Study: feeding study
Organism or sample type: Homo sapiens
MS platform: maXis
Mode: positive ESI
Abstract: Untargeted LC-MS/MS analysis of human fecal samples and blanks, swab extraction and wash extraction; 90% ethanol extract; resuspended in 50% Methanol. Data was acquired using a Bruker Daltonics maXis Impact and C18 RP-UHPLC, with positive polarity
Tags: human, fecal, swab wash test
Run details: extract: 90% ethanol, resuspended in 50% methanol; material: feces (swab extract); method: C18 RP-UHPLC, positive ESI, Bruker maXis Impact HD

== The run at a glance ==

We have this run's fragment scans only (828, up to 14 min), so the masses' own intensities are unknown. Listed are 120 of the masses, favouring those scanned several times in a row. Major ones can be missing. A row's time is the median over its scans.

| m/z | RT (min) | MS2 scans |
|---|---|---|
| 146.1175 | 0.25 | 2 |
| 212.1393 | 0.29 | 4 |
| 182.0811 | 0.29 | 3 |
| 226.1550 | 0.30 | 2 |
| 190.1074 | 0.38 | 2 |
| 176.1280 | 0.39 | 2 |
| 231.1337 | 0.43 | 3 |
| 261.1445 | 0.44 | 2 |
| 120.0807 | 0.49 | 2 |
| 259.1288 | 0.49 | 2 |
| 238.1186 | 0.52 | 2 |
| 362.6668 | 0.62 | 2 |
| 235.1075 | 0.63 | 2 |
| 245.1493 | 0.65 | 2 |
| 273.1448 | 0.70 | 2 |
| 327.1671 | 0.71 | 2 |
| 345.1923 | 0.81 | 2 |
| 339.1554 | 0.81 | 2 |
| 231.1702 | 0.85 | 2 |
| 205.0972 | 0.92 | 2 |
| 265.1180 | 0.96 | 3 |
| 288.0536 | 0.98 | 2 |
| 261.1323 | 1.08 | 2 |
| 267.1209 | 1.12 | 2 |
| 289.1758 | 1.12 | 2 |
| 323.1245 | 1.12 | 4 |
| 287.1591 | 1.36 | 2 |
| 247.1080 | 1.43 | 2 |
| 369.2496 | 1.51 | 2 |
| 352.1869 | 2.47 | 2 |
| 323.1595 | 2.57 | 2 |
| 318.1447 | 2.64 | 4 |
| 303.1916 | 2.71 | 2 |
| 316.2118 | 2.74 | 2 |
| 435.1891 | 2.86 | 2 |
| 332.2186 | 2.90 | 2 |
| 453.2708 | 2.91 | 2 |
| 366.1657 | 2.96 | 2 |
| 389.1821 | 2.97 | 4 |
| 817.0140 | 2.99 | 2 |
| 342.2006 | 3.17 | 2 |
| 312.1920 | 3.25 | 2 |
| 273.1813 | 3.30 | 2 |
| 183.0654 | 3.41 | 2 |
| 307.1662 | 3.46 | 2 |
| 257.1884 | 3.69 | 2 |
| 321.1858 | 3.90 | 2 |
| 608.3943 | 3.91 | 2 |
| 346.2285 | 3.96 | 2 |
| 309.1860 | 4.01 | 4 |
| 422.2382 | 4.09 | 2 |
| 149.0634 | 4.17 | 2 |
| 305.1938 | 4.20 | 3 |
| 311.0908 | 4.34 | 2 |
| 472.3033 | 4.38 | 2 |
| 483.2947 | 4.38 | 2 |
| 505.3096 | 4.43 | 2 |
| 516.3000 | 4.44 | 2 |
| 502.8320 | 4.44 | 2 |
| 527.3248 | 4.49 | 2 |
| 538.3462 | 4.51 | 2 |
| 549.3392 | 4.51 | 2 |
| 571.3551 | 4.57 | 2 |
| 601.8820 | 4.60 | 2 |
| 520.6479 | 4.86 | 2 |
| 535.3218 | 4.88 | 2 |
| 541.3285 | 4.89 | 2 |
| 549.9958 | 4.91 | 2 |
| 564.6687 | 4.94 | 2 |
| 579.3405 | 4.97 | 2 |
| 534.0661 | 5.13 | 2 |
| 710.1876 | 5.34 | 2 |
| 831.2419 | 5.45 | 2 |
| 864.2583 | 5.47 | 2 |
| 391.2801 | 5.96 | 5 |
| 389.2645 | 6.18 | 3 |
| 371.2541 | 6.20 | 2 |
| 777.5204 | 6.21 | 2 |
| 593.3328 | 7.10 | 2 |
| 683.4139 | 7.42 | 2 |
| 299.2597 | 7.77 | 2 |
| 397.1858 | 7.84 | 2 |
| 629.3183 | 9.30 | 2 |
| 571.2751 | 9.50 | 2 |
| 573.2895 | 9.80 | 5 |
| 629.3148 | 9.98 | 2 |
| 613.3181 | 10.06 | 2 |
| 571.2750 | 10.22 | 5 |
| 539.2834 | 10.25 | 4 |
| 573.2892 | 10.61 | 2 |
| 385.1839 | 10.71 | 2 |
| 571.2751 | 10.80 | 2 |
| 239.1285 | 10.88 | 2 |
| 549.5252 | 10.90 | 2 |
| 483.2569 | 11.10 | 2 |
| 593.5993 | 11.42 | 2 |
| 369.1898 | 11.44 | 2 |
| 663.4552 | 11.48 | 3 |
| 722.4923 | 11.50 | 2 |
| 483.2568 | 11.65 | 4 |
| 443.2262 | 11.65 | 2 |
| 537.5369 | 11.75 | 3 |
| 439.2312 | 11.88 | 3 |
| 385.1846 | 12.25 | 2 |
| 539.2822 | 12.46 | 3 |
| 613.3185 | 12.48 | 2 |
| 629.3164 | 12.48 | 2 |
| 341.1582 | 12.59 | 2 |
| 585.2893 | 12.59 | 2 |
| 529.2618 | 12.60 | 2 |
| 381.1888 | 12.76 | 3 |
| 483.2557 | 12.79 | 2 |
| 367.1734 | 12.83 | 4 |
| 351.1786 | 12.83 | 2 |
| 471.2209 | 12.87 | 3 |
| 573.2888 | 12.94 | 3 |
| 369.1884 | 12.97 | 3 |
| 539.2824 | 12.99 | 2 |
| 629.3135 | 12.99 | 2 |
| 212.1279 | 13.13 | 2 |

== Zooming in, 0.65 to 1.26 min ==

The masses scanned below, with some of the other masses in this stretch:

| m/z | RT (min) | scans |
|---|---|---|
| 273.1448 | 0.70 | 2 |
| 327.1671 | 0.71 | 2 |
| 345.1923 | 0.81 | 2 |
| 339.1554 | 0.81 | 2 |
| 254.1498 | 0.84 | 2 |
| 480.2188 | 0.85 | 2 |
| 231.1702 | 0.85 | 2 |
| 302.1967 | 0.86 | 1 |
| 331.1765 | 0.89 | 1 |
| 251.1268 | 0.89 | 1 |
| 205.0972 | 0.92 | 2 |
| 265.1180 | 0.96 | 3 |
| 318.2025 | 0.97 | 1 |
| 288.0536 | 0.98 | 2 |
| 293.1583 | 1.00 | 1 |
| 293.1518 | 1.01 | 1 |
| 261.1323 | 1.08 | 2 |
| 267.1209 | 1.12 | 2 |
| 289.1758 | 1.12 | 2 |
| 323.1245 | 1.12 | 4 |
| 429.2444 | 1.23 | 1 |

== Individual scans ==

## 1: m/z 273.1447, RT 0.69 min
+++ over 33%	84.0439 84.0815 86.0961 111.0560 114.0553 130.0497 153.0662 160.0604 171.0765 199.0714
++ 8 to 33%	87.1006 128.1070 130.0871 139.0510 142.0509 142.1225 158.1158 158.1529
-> Best ion formula, uncertain: C12H21N2O5+.
Peak assignments: m/z 84.0439 C4H6NO+ | m/z 84.0815 C5H10N+ | m/z 86.0961 C5H12N+ | m/z 111.0560 C5H7N2O+ | m/z 114.0553 C5H8NO2+ | m/z 128.1070 C7H14NO+ | m/z 130.0497 C5H8NO3+ | m/z 130.0871 C6H12NO2+ | m/z 139.0510 C6H7N2O2+ | m/z 142.0509 C6H8NO3+ | m/z 142.1225 C8H16NO+ | m/z 153.0662 C7H9N2O2+ | m/z 158.1529 C9H20NO+ | m/z 160.0604 C6H10NO4+ | m/z 171.0765 C7H11N2O3+ | m/z 199.0714 C8H11N2O4+ loss of C4H10O

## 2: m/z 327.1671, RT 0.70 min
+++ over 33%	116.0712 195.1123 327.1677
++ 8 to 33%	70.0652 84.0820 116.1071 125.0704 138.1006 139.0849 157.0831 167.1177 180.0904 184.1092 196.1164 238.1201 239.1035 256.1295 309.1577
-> Ion C14H23N4O5+, likely [M+H]+ of C14H22N4O5; structure open.
Ranked candidates for C14H22N4O5 [M+H]+: Pro-Asn-Pro, NC(=O)CC(NC(=O)C1CCCN1)C(=O)N1CCCC1C(=O)O: 0.05 | Asn-Pro-Pro, NC(=O)CC(N)C(=O)N1CCCC1C(=O)N1CCCC1C(=O)O: 0.05 | none of these: 0.90
Peak assignments: m/z 70.0652 C4H8N+ | m/z 84.0820 C5H10N+ | m/z 116.0712 C5H10NO2+ | m/z 116.1071 C6H14NO+ | m/z 125.0704 C6H9N2O+ | m/z 167.1177 C9H15N2O+ | m/z 184.1092 C8H14N3O2+ | m/z 195.1123 C10H15N2O2+ | m/z 239.1035 C11H15N2O4+ loss of C3H8N2O | m/z 256.1295 C11H18N3O4+ loss of C3H5NO | m/z 309.1577 C14H21N4O4+ loss of H2O | m/z 327.1677 C14H23N4O5+ (precursor)

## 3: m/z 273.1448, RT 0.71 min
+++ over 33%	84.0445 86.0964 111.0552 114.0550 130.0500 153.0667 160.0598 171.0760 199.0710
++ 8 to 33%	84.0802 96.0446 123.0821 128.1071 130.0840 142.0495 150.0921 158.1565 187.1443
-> Best ion formula, uncertain: C12H21N2O5+.
Peak assignments: m/z 84.0445 C4H6NO+ | m/z 84.0802 C5H10N+ | m/z 86.0964 C5H12N+ | m/z 96.0446 C5H6NO+ | m/z 111.0552 C5H7N2O+ | m/z 114.0550 C5H8NO2+ | m/z 123.0821 C8H11O+ | m/z 128.1071 C7H14NO+ | m/z 130.0500 C5H8NO3+ | m/z 142.0495 C6H8NO3+ | m/z 150.0921 C9H12NO+ | m/z 153.0667 C7H9N2O2+ | m/z 160.0598 C6H10NO4+ | m/z 171.0760 C7H11N2O3+ | m/z 187.1443 C9H19N2O2+ loss of C3H2O3 | m/z 199.0710 C8H11N2O4+ loss of C4H10O

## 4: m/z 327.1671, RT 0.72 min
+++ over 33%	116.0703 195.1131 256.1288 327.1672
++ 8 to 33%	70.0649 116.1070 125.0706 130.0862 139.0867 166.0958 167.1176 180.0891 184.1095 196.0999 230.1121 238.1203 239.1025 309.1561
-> Ion C14H23N4O5+, likely [M+H]+ of C14H22N4O5; structure open.
Ranked candidates for C14H22N4O5 [M+H]+: Pro-Asn-Pro, NC(=O)CC(NC(=O)C1CCCN1)C(=O)N1CCCC1C(=O)O: 0.05 | Asn-Pro-Pro, NC(=O)CC(N)C(=O)N1CCCC1C(=O)N1CCCC1C(=O)O: 0.05 | none of these: 0.90
Peak assignments: m/z 70.0649 C4H8N+ | m/z 116.0703 C5H10NO2+ | m/z 116.1070 C6H14NO+ | m/z 125.0706 C6H9N2O+ | m/z 130.0862 C6H12NO2+ | m/z 139.0867 C7H11N2O+ | m/z 166.0958 C8H12N3O+ | m/z 167.1176 C9H15N2O+ | m/z 195.1131 C10H15N2O2+ | m/z 230.1121 C9H16N3O4+ loss of C5H7NO | m/z 239.1025 C11H15N2O4+ loss of C3H8N2O | m/z 256.1288 C11H18N3O4+ loss of C3H5NO | m/z 309.1561 C14H21N4O4+ loss of H2O | m/z 327.1672 C14H23N4O5+ (precursor)

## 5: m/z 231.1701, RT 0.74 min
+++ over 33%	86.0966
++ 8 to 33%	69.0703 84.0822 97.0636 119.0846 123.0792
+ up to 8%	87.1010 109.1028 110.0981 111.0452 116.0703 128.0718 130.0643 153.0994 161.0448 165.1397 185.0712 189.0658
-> Ion C11H23N2O3+, likely [M+H]+ of C11H22N2O3; structure open. Class: Carboxylic acids and derivatives.
Ranked candidates for C11H22N2O3 [M+H]+: NCCCCCNC(=O)CCCCC(=O)O (in silico): 0.11 | Leucylvaline, CC(C)CC(N)C(=O)NC(C(=O)O)C(C)C: 0.03 | H-Ile-Val-OH, CCC(C)C(N)C(=O)NC(C(=O)O)C(C)C: 0.03 | none of these: 0.83
Peak assignments: m/z 69.0703 C5H9+ | m/z 84.0822 C5H10N+ | m/z 86.0966 C5H12N+ | m/z 97.0636 C6H9O+ | m/z 109.1028 C8H13+ | m/z 110.0981 C7H12N+ | m/z 111.0452 C6H7O2+ | m/z 116.0703 C5H10NO2+ | m/z 119.0846 C9H11+ | m/z 123.0792 C8H11O+ | m/z 128.0718 C6H10NO2+ | m/z 165.1397 C10H17N2+

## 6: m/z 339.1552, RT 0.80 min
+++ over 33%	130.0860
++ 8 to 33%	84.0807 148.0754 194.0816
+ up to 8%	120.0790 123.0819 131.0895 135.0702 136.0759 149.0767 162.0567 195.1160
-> Ion C16H23N2O6+, likely [M+H]+ of C16H22N2O6; structure open. Class: Carboxylic acids and derivatives.
Peak assignments: m/z 84.0807 C5H10N+ | m/z 130.0860 C6H12NO2+ | m/z 136.0759 C8H10NO+ | m/z 148.0754 C9H10NO+ | m/z 194.0816 C10H12NO3+ | m/z 195.1160 C15H15+

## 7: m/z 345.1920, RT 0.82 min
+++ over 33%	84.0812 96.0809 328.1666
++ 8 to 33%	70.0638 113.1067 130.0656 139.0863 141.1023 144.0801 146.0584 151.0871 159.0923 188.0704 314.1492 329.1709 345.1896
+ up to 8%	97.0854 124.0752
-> Ion C18H25N4O3+, likely [M+H]+ of C18H24N4O3; structure open. Class: Carboxylic acids and derivatives.
Peak assignments: m/z 70.0638 C4H8N+ | m/z 84.0812 C5H10N+ | m/z 96.0809 C6H10N+ | m/z 113.1067 C6H13N2+ | m/z 124.0752 C7H10NO+ | m/z 130.0656 C9H8N+ | m/z 139.0863 C7H11N2O+ | m/z 141.1023 C7H13N2O+ | m/z 144.0801 C10H10N+ | m/z 151.0871 C8H11N2O+ | m/z 159.0923 C10H11N2+ | m/z 188.0704 C11H10NO2+ | m/z 314.1492 C17H20N3O3+ loss of CH5N | m/z 328.1666 C18H22N3O3+ loss of NH3 | m/z 345.1896 C18H25N4O3+ (precursor)

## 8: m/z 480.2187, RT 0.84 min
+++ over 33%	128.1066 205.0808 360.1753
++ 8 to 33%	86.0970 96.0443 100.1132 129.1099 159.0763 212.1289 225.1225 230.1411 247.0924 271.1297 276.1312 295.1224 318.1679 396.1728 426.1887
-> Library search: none. Formula: undetermined. Neutral losses: 3 H2O to 426.1887, C6H10O5 to 318.1679. Small ions: 100.1132 C6H14N+, 86.0970 C5H12N+.

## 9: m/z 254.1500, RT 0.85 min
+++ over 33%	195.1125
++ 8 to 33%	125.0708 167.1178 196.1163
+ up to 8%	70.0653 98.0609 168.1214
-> Ion C12H20N3O3+, likely [M+H]+ of C12H19N3O3; structure open. Class: Carboxylic acids and derivatives.
Ranked candidates for C12H19N3O3 [M+H]+: CC(=O)NCCCC1NC(=O)C2CCCN2C1=O (in silico): 0.22 | none of these: 0.78
Peak assignments: m/z 98.0609 C5H8NO+ | m/z 125.0708 C6H9N2O+ | m/z 167.1178 C9H15N2O+ loss of C3H5NO2 | m/z 195.1125 C10H15N2O2+ loss of C2H5NO

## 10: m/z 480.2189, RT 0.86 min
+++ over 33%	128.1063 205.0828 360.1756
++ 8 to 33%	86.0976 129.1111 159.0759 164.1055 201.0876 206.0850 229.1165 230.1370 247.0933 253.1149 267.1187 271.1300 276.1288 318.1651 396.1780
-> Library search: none. Formula: undetermined. Neutral losses: C6H10O5 to 318.1651. Small ions: 86.0976 C5H12N+.

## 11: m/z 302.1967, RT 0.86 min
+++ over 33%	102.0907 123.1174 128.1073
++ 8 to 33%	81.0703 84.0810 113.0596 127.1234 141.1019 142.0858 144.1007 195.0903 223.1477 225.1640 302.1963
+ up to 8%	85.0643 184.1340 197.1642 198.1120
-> Best ion formula, uncertain: C15H28NO5+.
Ranked candidates for C15H27NO5 [M+H]+: CC1(C)CC(OC(=O)CCC(=O)O)CC(C)(C)N1CCO: 0.15 | CCON1C(C)(C)CC(OC(=O)CCC(=O)O)CC1(C)C: 0.06 | none of these: 0.79
Peak assignments: m/z 81.0703 C6H9+ | m/z 84.0810 C5H10N+ | m/z 85.0643 C5H9O+ | m/z 102.0907 C5H12NO+ | m/z 113.0596 C6H9O2+ | m/z 123.1174 C9H15+ | m/z 128.1073 C7H14NO+ | m/z 142.0858 C7H12NO2+ | m/z 144.1007 C7H14NO2+ | m/z 184.1340 C10H18NO2+ | m/z 198.1120 C10H16NO3+ | m/z 302.1963 C15H28NO5+ (precursor)

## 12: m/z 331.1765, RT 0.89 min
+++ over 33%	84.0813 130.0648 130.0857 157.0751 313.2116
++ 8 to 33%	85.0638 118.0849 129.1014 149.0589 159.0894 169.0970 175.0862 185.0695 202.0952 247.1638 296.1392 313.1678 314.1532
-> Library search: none. Formula: undetermined. Neutral losses: H2O to 313.1678, H2O + NH3 to 296.1392. Small ions: 118.0849 C5H12NO2+, 84.0813 C5H10N+.

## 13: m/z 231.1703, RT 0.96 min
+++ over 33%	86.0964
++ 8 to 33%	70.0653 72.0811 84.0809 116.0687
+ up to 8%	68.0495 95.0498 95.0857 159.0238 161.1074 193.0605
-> [M+H]+ of C11H22N2O3; a weak lead is H-Ile-Val-OH, CCC(C)C(N)C(=O)NC(C(=O)O)C(C)C or something close to it. Class: Carboxylic acids and derivatives.
Ranked candidates for C11H22N2O3 [M+H]+: H-Ile-Val-OH, CCC(C)C(N)C(=O)NC(C(=O)O)C(C)C: 0.11 | Leucylvaline, CC(C)CC(N)C(=O)NC(C(=O)O)C(C)C: 0.09 | none of these: 0.80
Peak assignments: m/z 68.0495 C4H6N+ | m/z 70.0653 C4H8N+ | m/z 72.0811 C4H10N+ | m/z 84.0809 C5H10N+ | m/z 86.0964 C5H12N+ | m/z 95.0498 C6H7O+ | m/z 95.0857 C7H11+ | m/z 161.1074 C10H13N2+

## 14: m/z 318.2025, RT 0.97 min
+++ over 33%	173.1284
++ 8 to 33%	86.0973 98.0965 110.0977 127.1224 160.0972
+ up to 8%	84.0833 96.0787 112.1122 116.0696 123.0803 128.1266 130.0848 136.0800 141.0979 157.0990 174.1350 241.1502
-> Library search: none. Candidate ion formulas, none certain: C14H28N3O5+ 0.18. Small ions: 127.1224 C7H15N2+, 116.0696 C5H10NO2+, 112.1122 C7H14N+, 110.0977 C7H12N+, 98.0965 C6H12N+, 86.0973 C5H12N+.

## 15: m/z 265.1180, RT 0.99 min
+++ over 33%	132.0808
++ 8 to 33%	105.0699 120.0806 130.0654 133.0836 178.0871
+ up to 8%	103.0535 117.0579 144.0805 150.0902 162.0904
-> Ion C13H17N2O4+, likely [M+H]+ of C13H16N2O4; structure open. Class: Carboxylic acids and derivatives.
Peak assignments: m/z 105.0699 C8H9+ | m/z 120.0806 C8H10N+ | m/z 130.0654 C9H8N+ | m/z 132.0808 C9H10N+ | m/z 162.0904 C10H12NO+ | m/z 178.0871 C10H12NO2+ loss of C3H5NO2

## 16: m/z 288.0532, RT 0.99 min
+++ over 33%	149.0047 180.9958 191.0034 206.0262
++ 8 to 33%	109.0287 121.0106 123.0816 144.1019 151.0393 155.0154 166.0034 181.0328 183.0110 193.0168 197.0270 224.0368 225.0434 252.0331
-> Ion C11H14NO6S+, likely [M+H]+ of C11H13NO6S; structure open.
Peak assignments: m/z 109.0287 C6H5O2+ | m/z 121.0106 C7H5S+ | m/z 123.0816 C8H11O+ | m/z 149.0047 C8H5OS+ | m/z 151.0393 C8H7O3+ | m/z 155.0154 C7H7O2S+ | m/z 180.9958 C8H5O3S+ | m/z 181.0328 C9H9O2S+ | m/z 183.0110 C8H7O3S+ | m/z 193.0168 C6H9O5S+ loss of C5H5NO | m/z 197.0270 C9H9O3S+ loss of C2H5NO3 | m/z 206.0262 C10H8NO2S+ | m/z 224.0368 C10H10NO3S+ loss of CH2O2 + H2O | m/z 252.0331 C11H10NO4S+ loss of 2 H2O

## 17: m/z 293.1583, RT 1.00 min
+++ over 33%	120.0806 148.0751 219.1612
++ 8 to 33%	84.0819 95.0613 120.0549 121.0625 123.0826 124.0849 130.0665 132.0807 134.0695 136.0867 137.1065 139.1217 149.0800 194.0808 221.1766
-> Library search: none. Formula: undetermined. Small ions: 95.0613 C5H7N2+, 84.0819 C5H10N+.

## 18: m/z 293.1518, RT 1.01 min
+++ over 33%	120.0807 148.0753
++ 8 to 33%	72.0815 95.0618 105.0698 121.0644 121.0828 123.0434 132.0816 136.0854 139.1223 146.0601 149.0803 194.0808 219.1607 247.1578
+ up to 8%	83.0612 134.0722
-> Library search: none. Formula: undetermined. Small ions: 95.0618 C5H7N2+, 83.0612 C4H7N2+, 72.0815 C4H10N+.

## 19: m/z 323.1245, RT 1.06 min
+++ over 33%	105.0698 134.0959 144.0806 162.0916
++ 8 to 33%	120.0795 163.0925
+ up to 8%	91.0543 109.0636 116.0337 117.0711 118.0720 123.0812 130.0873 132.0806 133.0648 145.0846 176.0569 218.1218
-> Best ion formula, uncertain: C15H19N2O6+.
Ranked candidates for C15H18N2O6 [M+H]+: O=CC(Cc1ccccc1)NCC(=O)NC(CC(=O)O)C(=O)O (in silico): 0.12 | none of these: 0.88
Peak assignments: m/z 91.0543 C7H7+ | m/z 105.0698 C8H9+ | m/z 116.0337 C4H6NO3+ | m/z 117.0711 C9H9+ | m/z 120.0795 C8H10N+ | m/z 123.0812 C8H11O+ | m/z 130.0873 C6H12NO2+ | m/z 133.0648 C9H9O+ | m/z 134.0959 C9H12N+ | m/z 144.0806 C10H10N+ | m/z 162.0916 C10H12NO+ | m/z 176.0569 C6H10NO5+

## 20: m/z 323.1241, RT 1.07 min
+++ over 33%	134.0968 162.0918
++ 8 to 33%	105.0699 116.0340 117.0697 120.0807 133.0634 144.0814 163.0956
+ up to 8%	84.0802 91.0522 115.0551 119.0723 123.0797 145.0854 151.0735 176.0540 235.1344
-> Best ion formula, uncertain: C15H19N2O6+.
Ranked candidates for C15H18N2O6 [M+H]+: O=CC(Cc1ccccc1)NCC(=O)NC(CC(=O)O)C(=O)O (in silico): 0.12 | none of these: 0.88
Peak assignments: m/z 105.0699 C8H9+ | m/z 115.0551 C9H7+ | m/z 116.0340 C4H6NO3+ | m/z 117.0697 C9H9+ | m/z 120.0807 C8H10N+ | m/z 123.0797 C8H11O+ | m/z 133.0634 C9H9O+ | m/z 134.0968 C9H12N+ | m/z 144.0814 C10H10N+ | m/z 162.0918 C10H12NO+ | m/z 176.0540 C6H10NO5+

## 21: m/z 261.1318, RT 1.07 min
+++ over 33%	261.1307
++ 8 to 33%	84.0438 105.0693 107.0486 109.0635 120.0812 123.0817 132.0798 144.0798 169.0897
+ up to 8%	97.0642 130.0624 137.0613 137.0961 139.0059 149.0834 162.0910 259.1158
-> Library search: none. Formula: undetermined. Small ions: 123.0817 C8H11O+, 120.0812 C8H10N+.

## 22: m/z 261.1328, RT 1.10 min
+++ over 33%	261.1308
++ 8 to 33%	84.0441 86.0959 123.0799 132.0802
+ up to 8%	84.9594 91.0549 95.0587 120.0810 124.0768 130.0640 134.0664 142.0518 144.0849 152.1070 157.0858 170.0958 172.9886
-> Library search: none. Formula: undetermined. Small ions: 120.0810 C8H10N+, 91.0549 C7H7+, 86.0959 C5H12N+.

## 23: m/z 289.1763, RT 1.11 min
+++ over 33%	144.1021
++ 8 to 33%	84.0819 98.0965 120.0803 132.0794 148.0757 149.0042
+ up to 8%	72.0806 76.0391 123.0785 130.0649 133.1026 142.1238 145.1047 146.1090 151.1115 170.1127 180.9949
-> Ion C13H25N2O5+, likely [M+H]+ of C13H24N2O5; structure open. Class: Carboxylic acids and derivatives.
Peak assignments: m/z 72.0806 C4H10N+ | m/z 76.0391 C2H6NO2+ | m/z 84.0819 C5H10N+ | m/z 98.0965 C6H12N+ | m/z 120.0803 C8H10N+ | m/z 132.0794 C9H10N+ | m/z 133.1026 C10H13+ | m/z 142.1238 C8H16NO+ | m/z 144.1021 C7H14NO2+ | m/z 148.0757 C9H10NO+

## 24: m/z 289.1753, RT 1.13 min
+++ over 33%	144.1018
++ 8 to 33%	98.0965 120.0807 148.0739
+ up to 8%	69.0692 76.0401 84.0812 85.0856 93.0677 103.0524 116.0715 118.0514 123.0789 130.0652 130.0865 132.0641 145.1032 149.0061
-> Ion C13H25N2O5+, likely [M+H]+ of C13H24N2O5; structure open.
Ranked candidates for C13H24N2O5 [M+H]+: CCC(C)C(NCC(=O)O)C(=O)NC(C(=O)O)C(C)C (in silico): 0.06 | CCC(C)C(NCC(=O)NC(C(=O)O)C(C)C)C(=O)O (in silico): 0.04 | none of these: 0.90
Peak assignments: m/z 76.0401 C2H6NO2+ | m/z 84.0812 C5H10N+ | m/z 98.0965 C6H12N+ | m/z 120.0807 C8H10N+ | m/z 123.0789 C8H11O+ | m/z 130.0865 C6H12NO2+ | m/z 132.0641 C5H10NO3+ | m/z 144.1018 C7H14NO2+

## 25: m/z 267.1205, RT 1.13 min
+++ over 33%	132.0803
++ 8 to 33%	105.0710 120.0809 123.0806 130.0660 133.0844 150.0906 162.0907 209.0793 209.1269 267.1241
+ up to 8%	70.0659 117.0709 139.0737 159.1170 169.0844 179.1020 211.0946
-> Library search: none. Formula: undetermined. Small ions: 70.0659 C4H8N+.

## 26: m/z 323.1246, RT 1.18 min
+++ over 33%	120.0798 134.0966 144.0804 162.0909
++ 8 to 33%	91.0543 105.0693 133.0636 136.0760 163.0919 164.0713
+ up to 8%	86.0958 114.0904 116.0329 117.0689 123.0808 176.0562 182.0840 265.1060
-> Best ion formula, uncertain: C15H19N2O6+.
Ranked candidates for C15H18N2O6 [M+H]+: O=CC(Cc1ccccc1)NCC(=O)NC(CC(=O)O)C(=O)O (in silico): 0.12 | none of these: 0.88
Peak assignments: m/z 86.0958 C5H12N+ | m/z 91.0543 C7H7+ | m/z 105.0693 C8H9+ | m/z 114.0904 C6H12NO+ | m/z 116.0329 C4H6NO3+ | m/z 117.0689 C9H9+ | m/z 120.0798 C8H10N+ | m/z 123.0808 C8H11O+ | m/z 133.0636 C9H9O+ | m/z 134.0966 C9H12N+ | m/z 136.0760 C8H10NO+ | m/z 144.0804 C10H10N+ | m/z 162.0909 C10H12NO+ | m/z 164.0713 C9H10NO2+ | m/z 176.0562 C6H10NO5+ | m/z 265.1060 C14H17O5+ loss of CH2N2O

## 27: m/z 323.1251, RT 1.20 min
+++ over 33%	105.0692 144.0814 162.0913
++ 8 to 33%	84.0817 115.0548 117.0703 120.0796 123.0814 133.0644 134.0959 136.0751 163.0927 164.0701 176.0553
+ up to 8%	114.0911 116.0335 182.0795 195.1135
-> Best ion formula, uncertain: C15H19N2O6+.
Ranked candidates for C15H18N2O6 [M+H]+: O=CC(Cc1ccccc1)NCC(=O)NC(CC(=O)O)C(=O)O (in silico): 0.12 | none of these: 0.88
Peak assignments: m/z 84.0817 C5H10N+ | m/z 105.0692 C8H9+ | m/z 114.0911 C6H12NO+ | m/z 115.0548 C9H7+ | m/z 116.0335 C4H6NO3+ | m/z 117.0703 C9H9+ | m/z 120.0796 C8H10N+ | m/z 123.0814 C8H11O+ | m/z 133.0644 C9H9O+ | m/z 134.0959 C9H12N+ | m/z 136.0751 C8H10NO+ | m/z 144.0814 C10H10N+ | m/z 162.0913 C10H12NO+ | m/z 164.0701 C9H10NO2+ | m/z 176.0553 C6H10NO5+ | m/z 182.0795 C9H12NO3+ | m/z 195.1135 C10H15N2O2+

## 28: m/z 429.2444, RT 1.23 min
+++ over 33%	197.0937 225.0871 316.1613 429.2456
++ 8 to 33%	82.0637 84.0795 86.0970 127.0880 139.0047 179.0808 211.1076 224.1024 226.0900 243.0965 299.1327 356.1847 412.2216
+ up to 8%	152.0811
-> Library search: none. Formula: undetermined. Small ions: 127.0880 C6H11N2O+, 86.0970 C5H12N+, 84.0795 C5H10N+.

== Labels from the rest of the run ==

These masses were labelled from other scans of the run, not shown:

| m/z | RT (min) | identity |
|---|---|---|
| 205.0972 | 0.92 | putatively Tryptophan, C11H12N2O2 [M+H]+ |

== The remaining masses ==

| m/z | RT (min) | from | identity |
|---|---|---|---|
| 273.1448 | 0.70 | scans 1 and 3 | tentatively C12H21N2O5+ |
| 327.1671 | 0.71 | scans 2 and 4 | probably C14H22N4O5 [M+H]+ |
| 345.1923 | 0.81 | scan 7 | probably C18H24N4O3 [M+H]+ |
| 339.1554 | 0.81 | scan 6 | probably C16H22N2O6 [M+H]+ |
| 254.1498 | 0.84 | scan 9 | probably C12H19N3O3 [M+H]+ |
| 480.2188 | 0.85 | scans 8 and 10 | unlabelled |
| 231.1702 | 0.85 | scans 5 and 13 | tentatively H-Ile-Val-OH or an isomer, C11H22N2O3 [M+H]+ |
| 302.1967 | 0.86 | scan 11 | tentatively C15H28NO5+ |
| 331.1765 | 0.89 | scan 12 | unlabelled |
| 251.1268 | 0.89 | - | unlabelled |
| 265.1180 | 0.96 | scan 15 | probably C13H16N2O4 [M+H]+ |
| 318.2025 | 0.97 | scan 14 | unlabelled |
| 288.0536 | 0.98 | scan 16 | probably C11H13NO6S [M+H]+ |
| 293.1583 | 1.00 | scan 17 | unlabelled |
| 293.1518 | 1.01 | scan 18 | unlabelled |
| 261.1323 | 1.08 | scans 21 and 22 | unlabelled |
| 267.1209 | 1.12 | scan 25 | unlabelled |
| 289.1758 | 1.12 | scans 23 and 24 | probably C13H24N2O5 [M+H]+ |
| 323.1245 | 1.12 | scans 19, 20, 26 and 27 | tentatively C15H19N2O6+ |
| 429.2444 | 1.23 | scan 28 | unlabelled |